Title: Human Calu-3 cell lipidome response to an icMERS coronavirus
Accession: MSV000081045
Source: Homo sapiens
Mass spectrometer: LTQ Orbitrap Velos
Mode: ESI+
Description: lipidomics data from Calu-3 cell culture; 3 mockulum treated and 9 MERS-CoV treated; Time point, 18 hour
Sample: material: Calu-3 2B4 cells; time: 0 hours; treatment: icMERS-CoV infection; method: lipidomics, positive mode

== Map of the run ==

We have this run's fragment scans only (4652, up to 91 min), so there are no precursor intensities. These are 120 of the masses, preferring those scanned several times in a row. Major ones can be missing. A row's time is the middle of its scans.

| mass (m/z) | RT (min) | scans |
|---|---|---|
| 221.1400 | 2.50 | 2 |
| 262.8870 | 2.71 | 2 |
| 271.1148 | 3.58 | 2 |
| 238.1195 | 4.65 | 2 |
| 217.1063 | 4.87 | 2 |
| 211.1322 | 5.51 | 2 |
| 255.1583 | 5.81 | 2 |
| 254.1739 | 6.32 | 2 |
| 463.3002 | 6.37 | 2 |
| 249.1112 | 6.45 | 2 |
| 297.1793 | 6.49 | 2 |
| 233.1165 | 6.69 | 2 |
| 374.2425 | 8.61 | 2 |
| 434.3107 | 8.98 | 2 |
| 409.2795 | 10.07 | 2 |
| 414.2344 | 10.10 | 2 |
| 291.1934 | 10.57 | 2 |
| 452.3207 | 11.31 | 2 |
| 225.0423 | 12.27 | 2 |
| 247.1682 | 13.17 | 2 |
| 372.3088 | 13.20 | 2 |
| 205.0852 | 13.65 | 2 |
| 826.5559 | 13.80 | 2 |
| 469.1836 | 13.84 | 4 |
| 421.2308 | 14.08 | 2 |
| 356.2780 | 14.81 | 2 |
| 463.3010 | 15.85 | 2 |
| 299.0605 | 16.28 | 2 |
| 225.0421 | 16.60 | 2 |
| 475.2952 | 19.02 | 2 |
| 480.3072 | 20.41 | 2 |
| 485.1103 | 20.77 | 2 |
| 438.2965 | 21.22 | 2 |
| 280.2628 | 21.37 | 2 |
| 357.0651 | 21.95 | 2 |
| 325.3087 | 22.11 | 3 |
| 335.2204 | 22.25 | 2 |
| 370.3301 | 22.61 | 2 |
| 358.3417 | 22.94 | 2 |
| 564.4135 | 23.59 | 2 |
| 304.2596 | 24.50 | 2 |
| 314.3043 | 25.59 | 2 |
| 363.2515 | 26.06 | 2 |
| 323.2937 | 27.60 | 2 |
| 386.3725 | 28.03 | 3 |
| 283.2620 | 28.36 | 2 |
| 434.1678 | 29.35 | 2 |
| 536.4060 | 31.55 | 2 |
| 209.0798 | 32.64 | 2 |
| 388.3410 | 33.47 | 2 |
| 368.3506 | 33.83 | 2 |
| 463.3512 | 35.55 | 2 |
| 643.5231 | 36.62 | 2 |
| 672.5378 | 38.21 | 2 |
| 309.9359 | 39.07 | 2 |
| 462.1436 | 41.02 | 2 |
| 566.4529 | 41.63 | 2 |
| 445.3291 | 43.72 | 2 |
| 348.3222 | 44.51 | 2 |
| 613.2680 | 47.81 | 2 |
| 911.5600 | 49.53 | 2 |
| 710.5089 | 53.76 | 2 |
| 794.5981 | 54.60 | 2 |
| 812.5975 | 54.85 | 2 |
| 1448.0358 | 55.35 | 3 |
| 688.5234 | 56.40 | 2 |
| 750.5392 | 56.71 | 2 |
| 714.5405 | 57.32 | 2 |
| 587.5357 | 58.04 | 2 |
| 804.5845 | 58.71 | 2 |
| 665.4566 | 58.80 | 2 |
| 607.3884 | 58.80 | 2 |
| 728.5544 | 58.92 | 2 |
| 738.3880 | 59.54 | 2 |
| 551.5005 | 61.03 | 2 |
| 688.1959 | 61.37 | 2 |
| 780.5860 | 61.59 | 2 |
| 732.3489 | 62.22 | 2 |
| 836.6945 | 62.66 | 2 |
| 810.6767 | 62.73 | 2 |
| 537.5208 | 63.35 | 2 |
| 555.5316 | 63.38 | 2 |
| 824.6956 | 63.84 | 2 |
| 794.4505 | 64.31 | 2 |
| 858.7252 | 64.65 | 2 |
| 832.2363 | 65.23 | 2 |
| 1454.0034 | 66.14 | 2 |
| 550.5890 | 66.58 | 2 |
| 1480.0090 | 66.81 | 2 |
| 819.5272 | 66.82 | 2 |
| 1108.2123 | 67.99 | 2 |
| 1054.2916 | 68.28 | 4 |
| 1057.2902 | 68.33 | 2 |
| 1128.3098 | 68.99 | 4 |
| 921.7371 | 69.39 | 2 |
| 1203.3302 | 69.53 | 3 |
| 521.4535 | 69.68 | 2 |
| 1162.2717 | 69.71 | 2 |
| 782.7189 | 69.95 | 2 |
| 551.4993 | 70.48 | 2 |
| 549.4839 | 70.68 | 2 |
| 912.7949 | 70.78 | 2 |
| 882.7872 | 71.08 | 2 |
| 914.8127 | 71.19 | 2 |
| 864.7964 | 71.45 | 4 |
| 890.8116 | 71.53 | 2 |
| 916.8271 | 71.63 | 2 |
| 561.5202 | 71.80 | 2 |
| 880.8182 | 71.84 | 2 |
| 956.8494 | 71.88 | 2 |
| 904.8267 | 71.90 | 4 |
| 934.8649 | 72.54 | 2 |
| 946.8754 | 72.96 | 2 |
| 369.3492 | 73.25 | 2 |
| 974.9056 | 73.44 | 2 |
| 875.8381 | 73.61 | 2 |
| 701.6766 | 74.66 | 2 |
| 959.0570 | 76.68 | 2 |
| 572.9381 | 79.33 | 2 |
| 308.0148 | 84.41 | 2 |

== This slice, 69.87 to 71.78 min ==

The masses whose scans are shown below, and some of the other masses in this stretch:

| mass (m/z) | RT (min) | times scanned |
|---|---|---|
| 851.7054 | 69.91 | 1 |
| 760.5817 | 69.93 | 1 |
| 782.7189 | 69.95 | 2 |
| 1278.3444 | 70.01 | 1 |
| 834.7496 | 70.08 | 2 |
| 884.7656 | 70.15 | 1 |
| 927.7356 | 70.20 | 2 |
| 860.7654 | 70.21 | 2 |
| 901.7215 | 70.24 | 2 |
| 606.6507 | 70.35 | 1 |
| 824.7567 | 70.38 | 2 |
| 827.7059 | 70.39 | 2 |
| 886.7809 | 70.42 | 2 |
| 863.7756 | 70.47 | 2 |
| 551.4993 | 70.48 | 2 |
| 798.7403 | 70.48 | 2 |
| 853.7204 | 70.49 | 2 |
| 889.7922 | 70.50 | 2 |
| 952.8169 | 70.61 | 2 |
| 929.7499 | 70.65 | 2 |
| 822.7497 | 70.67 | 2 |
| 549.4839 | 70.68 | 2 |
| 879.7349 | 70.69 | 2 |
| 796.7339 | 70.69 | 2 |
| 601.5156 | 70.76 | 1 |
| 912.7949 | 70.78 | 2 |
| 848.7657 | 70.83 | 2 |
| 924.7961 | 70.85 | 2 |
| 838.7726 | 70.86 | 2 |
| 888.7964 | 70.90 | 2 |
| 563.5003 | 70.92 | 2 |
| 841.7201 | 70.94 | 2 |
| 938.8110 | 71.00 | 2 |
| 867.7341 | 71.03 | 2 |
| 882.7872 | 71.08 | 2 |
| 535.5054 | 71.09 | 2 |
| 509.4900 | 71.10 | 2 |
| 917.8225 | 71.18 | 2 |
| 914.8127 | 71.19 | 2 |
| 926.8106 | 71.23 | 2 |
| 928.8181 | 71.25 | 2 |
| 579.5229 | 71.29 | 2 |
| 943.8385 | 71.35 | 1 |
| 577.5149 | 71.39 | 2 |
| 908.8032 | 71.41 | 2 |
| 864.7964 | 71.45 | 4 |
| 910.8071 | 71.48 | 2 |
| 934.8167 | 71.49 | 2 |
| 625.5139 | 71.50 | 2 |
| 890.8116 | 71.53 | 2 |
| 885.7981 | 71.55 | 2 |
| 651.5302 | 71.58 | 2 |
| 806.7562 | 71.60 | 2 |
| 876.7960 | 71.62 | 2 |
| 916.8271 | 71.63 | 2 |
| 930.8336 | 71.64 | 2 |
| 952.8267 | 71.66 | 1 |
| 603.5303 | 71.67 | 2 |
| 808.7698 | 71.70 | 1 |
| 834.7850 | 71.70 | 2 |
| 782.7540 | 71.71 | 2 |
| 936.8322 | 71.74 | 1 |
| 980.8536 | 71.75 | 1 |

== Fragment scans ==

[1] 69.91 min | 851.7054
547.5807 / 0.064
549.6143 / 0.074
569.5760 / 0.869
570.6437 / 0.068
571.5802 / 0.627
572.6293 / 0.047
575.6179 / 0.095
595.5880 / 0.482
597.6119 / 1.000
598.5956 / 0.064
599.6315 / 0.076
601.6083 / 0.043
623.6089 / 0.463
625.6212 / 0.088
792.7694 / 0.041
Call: Ion formula probably C53H96NaO6+. A better scan would help confirm this.

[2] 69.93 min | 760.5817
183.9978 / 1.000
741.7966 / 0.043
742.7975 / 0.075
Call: Ion formula probably C42H83NO8P+. A better scan would help confirm this. Much of the strong signal is not assigned to this ion.

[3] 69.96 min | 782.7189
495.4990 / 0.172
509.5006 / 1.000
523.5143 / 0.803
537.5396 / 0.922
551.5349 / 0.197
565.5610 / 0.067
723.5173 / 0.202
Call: Ion formula probably C48H96NO6+.

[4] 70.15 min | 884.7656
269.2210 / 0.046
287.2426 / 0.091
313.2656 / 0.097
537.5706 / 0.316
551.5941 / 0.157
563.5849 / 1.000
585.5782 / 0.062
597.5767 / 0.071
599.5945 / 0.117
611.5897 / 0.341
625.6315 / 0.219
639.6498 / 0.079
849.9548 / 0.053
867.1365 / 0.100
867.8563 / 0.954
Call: Ion formula probably C56H102NO6+.

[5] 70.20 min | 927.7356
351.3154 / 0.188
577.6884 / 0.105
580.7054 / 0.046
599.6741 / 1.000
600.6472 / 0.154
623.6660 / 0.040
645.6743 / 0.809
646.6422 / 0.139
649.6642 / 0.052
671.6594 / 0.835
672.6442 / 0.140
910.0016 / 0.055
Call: Composition C59H100NaO6+; not identified further. A better scan would help confirm this.

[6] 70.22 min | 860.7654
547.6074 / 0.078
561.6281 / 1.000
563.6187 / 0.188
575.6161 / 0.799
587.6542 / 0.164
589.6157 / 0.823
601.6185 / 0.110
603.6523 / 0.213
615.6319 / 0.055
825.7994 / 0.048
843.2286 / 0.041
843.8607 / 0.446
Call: Ion formula probably C54H102NO6+.

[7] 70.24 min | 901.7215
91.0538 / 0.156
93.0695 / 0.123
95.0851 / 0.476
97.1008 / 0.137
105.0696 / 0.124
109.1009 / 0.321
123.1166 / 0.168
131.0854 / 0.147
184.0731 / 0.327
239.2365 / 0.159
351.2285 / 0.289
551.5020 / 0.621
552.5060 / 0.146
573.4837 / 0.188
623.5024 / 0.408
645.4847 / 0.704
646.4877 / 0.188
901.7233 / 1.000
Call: Low-mass fragments fit 131.0854 C10H11+, 123.1166 C9H15+, 109.1009 C8H13+, 105.0696 C8H9+, 97.1008 C7H13+, 95.0851 C7H11+, 93.0695 C7H9+, 91.0538 C7H7+. Commonly read as 91.0538 (benzyl or tropylium), though other structures fit. No confident formula. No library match.

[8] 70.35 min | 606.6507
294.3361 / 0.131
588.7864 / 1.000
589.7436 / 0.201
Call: Likely inorganic or metal-containing ion. (p = 0.80)

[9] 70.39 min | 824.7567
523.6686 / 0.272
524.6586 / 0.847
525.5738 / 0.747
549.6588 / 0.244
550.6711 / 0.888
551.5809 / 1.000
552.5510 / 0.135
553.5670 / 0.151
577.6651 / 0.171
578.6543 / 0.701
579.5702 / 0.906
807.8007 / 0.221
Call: Ion formula probably C51H100NO6+. What was isolated is the M+2 isotope of that ion.

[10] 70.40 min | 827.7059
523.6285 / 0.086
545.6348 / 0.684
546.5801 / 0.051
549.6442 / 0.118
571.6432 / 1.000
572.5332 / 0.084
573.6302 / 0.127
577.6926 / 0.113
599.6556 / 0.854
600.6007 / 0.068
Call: Composition C51H96NaO6+; not identified further. A better scan would help confirm this.

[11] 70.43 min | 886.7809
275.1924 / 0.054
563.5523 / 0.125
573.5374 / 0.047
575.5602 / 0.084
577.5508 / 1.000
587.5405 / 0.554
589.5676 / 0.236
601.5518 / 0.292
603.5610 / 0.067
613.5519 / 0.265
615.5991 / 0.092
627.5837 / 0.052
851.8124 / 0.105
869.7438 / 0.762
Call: Ion formula probably C56H104NO6+.

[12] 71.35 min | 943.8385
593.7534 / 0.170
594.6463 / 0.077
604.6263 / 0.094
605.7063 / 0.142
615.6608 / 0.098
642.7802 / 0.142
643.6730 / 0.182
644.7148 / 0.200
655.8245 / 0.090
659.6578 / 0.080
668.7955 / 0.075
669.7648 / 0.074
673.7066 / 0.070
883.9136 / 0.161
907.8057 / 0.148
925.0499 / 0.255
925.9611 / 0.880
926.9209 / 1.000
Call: Ion formula probably C59H111N2O6+. Another ion of the same compound would help confirm this.

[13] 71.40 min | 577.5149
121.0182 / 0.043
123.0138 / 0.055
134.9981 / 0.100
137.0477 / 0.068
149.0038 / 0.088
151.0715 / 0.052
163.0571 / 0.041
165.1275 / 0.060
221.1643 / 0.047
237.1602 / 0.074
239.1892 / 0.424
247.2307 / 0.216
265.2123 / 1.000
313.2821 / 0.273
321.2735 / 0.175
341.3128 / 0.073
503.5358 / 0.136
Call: Ion formula probably C37H69O4+. A better scan would help confirm this.

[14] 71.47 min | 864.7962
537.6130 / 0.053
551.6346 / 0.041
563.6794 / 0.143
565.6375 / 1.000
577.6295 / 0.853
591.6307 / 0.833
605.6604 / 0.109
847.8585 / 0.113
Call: Ion formula probably C54H106NO6+. A better scan would help confirm this. (p = 0.73).
Assigned peaks:
577.6295 C40H81O+
605.6604 C42H85O+

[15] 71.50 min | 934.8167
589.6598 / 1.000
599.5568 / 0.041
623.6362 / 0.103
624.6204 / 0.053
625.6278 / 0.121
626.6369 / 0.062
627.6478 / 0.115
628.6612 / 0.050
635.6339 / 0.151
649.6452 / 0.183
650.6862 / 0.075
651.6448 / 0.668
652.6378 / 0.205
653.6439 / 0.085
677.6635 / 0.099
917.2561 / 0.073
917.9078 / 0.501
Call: Ion formula probably C61H108NO5+. A better scan would help confirm this.

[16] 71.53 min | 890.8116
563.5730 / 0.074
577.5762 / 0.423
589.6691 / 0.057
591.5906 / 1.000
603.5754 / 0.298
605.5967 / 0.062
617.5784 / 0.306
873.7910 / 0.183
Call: Ion formula probably C56H108NO6+. (p = 0.64).
Assigned peaks:
563.5730 C38H75O2+
873.7910 C56H105O6+ loss of NH3

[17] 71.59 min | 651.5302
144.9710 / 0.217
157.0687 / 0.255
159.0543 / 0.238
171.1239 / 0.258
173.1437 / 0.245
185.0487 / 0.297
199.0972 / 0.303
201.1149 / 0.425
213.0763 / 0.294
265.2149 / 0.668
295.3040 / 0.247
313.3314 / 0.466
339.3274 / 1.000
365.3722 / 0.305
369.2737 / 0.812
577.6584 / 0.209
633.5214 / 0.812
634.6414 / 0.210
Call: Composition C43H71O4+; not identified further. A better scan would help confirm this.

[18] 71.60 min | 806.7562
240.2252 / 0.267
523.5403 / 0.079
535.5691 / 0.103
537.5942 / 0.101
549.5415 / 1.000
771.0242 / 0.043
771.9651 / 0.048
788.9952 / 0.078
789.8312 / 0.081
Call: Ion formula probably C51H100NO5+.

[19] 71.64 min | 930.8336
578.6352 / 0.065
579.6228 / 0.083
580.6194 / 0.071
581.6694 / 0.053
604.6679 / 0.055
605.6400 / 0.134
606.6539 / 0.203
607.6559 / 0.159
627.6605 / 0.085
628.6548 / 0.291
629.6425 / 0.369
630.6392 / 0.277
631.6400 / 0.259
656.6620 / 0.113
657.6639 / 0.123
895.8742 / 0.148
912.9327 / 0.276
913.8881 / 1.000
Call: Composition C59H110NO6+; not identified further. What was isolated is the M+2 isotope of that ion.

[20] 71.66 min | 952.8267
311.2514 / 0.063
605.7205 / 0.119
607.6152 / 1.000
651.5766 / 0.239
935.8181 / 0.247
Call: Ion formula probably C61H110NO6+. A better scan would help confirm this. (p = 0.79).
Assigned peaks:
607.6152 C44H79+

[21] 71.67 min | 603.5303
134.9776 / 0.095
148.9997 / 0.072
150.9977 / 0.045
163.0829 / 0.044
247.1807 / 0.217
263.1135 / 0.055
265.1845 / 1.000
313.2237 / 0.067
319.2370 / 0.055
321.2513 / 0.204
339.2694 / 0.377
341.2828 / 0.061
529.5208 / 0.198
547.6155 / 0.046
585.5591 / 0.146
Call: Composition C39H71O4+; not identified further. A better scan would help confirm this.

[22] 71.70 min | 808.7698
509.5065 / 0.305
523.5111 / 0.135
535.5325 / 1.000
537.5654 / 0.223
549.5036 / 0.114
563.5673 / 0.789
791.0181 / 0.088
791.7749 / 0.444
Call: Ion formula probably C51H102NO5+.

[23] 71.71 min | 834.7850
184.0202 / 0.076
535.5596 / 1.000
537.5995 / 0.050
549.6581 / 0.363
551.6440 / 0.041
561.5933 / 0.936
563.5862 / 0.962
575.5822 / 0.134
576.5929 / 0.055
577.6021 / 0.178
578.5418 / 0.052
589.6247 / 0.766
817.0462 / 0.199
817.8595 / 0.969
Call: Ion formula probably C53H104NO5+.

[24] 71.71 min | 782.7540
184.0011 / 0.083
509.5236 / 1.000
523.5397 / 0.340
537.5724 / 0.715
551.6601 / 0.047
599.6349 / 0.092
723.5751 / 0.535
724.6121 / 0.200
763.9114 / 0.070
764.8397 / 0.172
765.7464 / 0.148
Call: Composition C49H100NO5+; not identified further. A better scan would help confirm this. Much of the strong signal is not assigned to this ion.

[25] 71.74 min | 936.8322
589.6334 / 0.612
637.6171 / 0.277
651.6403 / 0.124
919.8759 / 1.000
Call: Ion formula probably C61H110NO5+. A better scan would help confirm this.

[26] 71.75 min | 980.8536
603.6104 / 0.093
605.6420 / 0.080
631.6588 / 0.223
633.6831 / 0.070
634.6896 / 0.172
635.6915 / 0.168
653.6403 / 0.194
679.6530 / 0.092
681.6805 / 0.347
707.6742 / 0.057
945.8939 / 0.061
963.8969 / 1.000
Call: Ion formula probably C63H114NO6+. A better scan would help confirm this.

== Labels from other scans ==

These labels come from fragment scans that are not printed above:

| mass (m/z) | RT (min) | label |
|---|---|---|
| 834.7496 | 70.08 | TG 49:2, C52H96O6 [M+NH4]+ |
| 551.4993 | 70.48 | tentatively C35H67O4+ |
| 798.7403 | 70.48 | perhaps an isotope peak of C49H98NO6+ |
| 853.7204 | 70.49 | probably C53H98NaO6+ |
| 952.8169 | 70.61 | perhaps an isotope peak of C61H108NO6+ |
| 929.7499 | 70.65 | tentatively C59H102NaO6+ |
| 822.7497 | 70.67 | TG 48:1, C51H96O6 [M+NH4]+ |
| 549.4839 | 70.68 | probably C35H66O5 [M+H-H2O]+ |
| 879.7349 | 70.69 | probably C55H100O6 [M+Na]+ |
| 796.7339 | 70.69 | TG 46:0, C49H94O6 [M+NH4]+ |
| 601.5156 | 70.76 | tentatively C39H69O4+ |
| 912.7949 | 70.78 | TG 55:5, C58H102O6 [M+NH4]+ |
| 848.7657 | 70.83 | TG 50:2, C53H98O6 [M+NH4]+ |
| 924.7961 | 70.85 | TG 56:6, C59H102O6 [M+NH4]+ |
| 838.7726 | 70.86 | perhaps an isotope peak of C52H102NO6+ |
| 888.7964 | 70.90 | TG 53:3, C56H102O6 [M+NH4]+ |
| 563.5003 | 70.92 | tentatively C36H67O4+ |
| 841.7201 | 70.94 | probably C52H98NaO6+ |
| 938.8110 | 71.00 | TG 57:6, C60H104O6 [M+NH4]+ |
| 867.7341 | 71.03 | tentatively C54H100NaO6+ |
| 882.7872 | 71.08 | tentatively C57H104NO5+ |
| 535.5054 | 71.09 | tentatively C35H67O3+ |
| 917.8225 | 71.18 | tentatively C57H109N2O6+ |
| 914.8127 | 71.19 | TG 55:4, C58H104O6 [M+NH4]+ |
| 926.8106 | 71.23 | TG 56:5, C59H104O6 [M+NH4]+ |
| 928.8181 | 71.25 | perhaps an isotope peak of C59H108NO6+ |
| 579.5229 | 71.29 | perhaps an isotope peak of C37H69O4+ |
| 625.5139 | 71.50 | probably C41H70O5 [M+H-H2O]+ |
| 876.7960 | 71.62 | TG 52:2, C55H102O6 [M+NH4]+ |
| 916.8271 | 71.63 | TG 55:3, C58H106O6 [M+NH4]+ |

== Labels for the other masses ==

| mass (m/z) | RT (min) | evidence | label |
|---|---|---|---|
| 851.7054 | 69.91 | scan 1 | tentatively C53H96NaO6+ |
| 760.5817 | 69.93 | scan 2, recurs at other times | tentatively C42H83NO8P+ (the spectrum may be mixed) (perhaps background, or a peak's tail) |
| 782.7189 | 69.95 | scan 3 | tentatively C48H96NO6+ |
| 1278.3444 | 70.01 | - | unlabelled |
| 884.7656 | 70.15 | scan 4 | tentatively C56H102NO6+ |
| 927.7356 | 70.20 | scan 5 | probably C59H100NaO6+ |
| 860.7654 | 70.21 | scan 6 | tentatively C54H102NO6+ |
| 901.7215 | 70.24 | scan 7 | unlabelled |
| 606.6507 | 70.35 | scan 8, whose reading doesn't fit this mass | unlabelled |
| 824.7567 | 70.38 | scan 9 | perhaps an isotope peak of C51H100NO6+ |
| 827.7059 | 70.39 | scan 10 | probably C51H96NaO6+ |
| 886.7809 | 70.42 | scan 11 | tentatively C56H104NO6+ |
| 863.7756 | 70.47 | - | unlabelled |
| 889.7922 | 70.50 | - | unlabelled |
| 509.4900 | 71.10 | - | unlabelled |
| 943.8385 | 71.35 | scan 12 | tentatively C59H111N2O6+ |
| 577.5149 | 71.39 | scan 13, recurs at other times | tentatively C37H69O4+ (perhaps background, or a peak's tail) |
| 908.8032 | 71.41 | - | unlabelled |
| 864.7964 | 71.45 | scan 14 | tentatively C54H106NO6+ |
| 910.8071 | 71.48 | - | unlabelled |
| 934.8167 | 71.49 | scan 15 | tentatively C61H108NO5+ |
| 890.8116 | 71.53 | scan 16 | tentatively C56H108NO6+ |
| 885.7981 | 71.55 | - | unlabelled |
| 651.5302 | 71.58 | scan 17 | probably C43H71O4+ |
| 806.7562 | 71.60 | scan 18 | tentatively C51H100NO5+ |
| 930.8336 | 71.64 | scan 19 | perhaps an isotope peak of C59H110NO6+ |
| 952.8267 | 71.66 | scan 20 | tentatively C61H110NO6+ |
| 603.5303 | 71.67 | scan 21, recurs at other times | probably C39H71O4+ (perhaps background, or a peak's tail) |
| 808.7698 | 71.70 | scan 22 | tentatively C51H102NO5+ |
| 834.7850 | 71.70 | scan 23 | tentatively C53H104NO5+ |
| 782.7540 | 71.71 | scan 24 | probably C49H100NO5+ (the spectrum may be mixed) |
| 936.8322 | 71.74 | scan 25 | tentatively C61H110NO5+ |
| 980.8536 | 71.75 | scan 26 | tentatively C63H114NO6+ |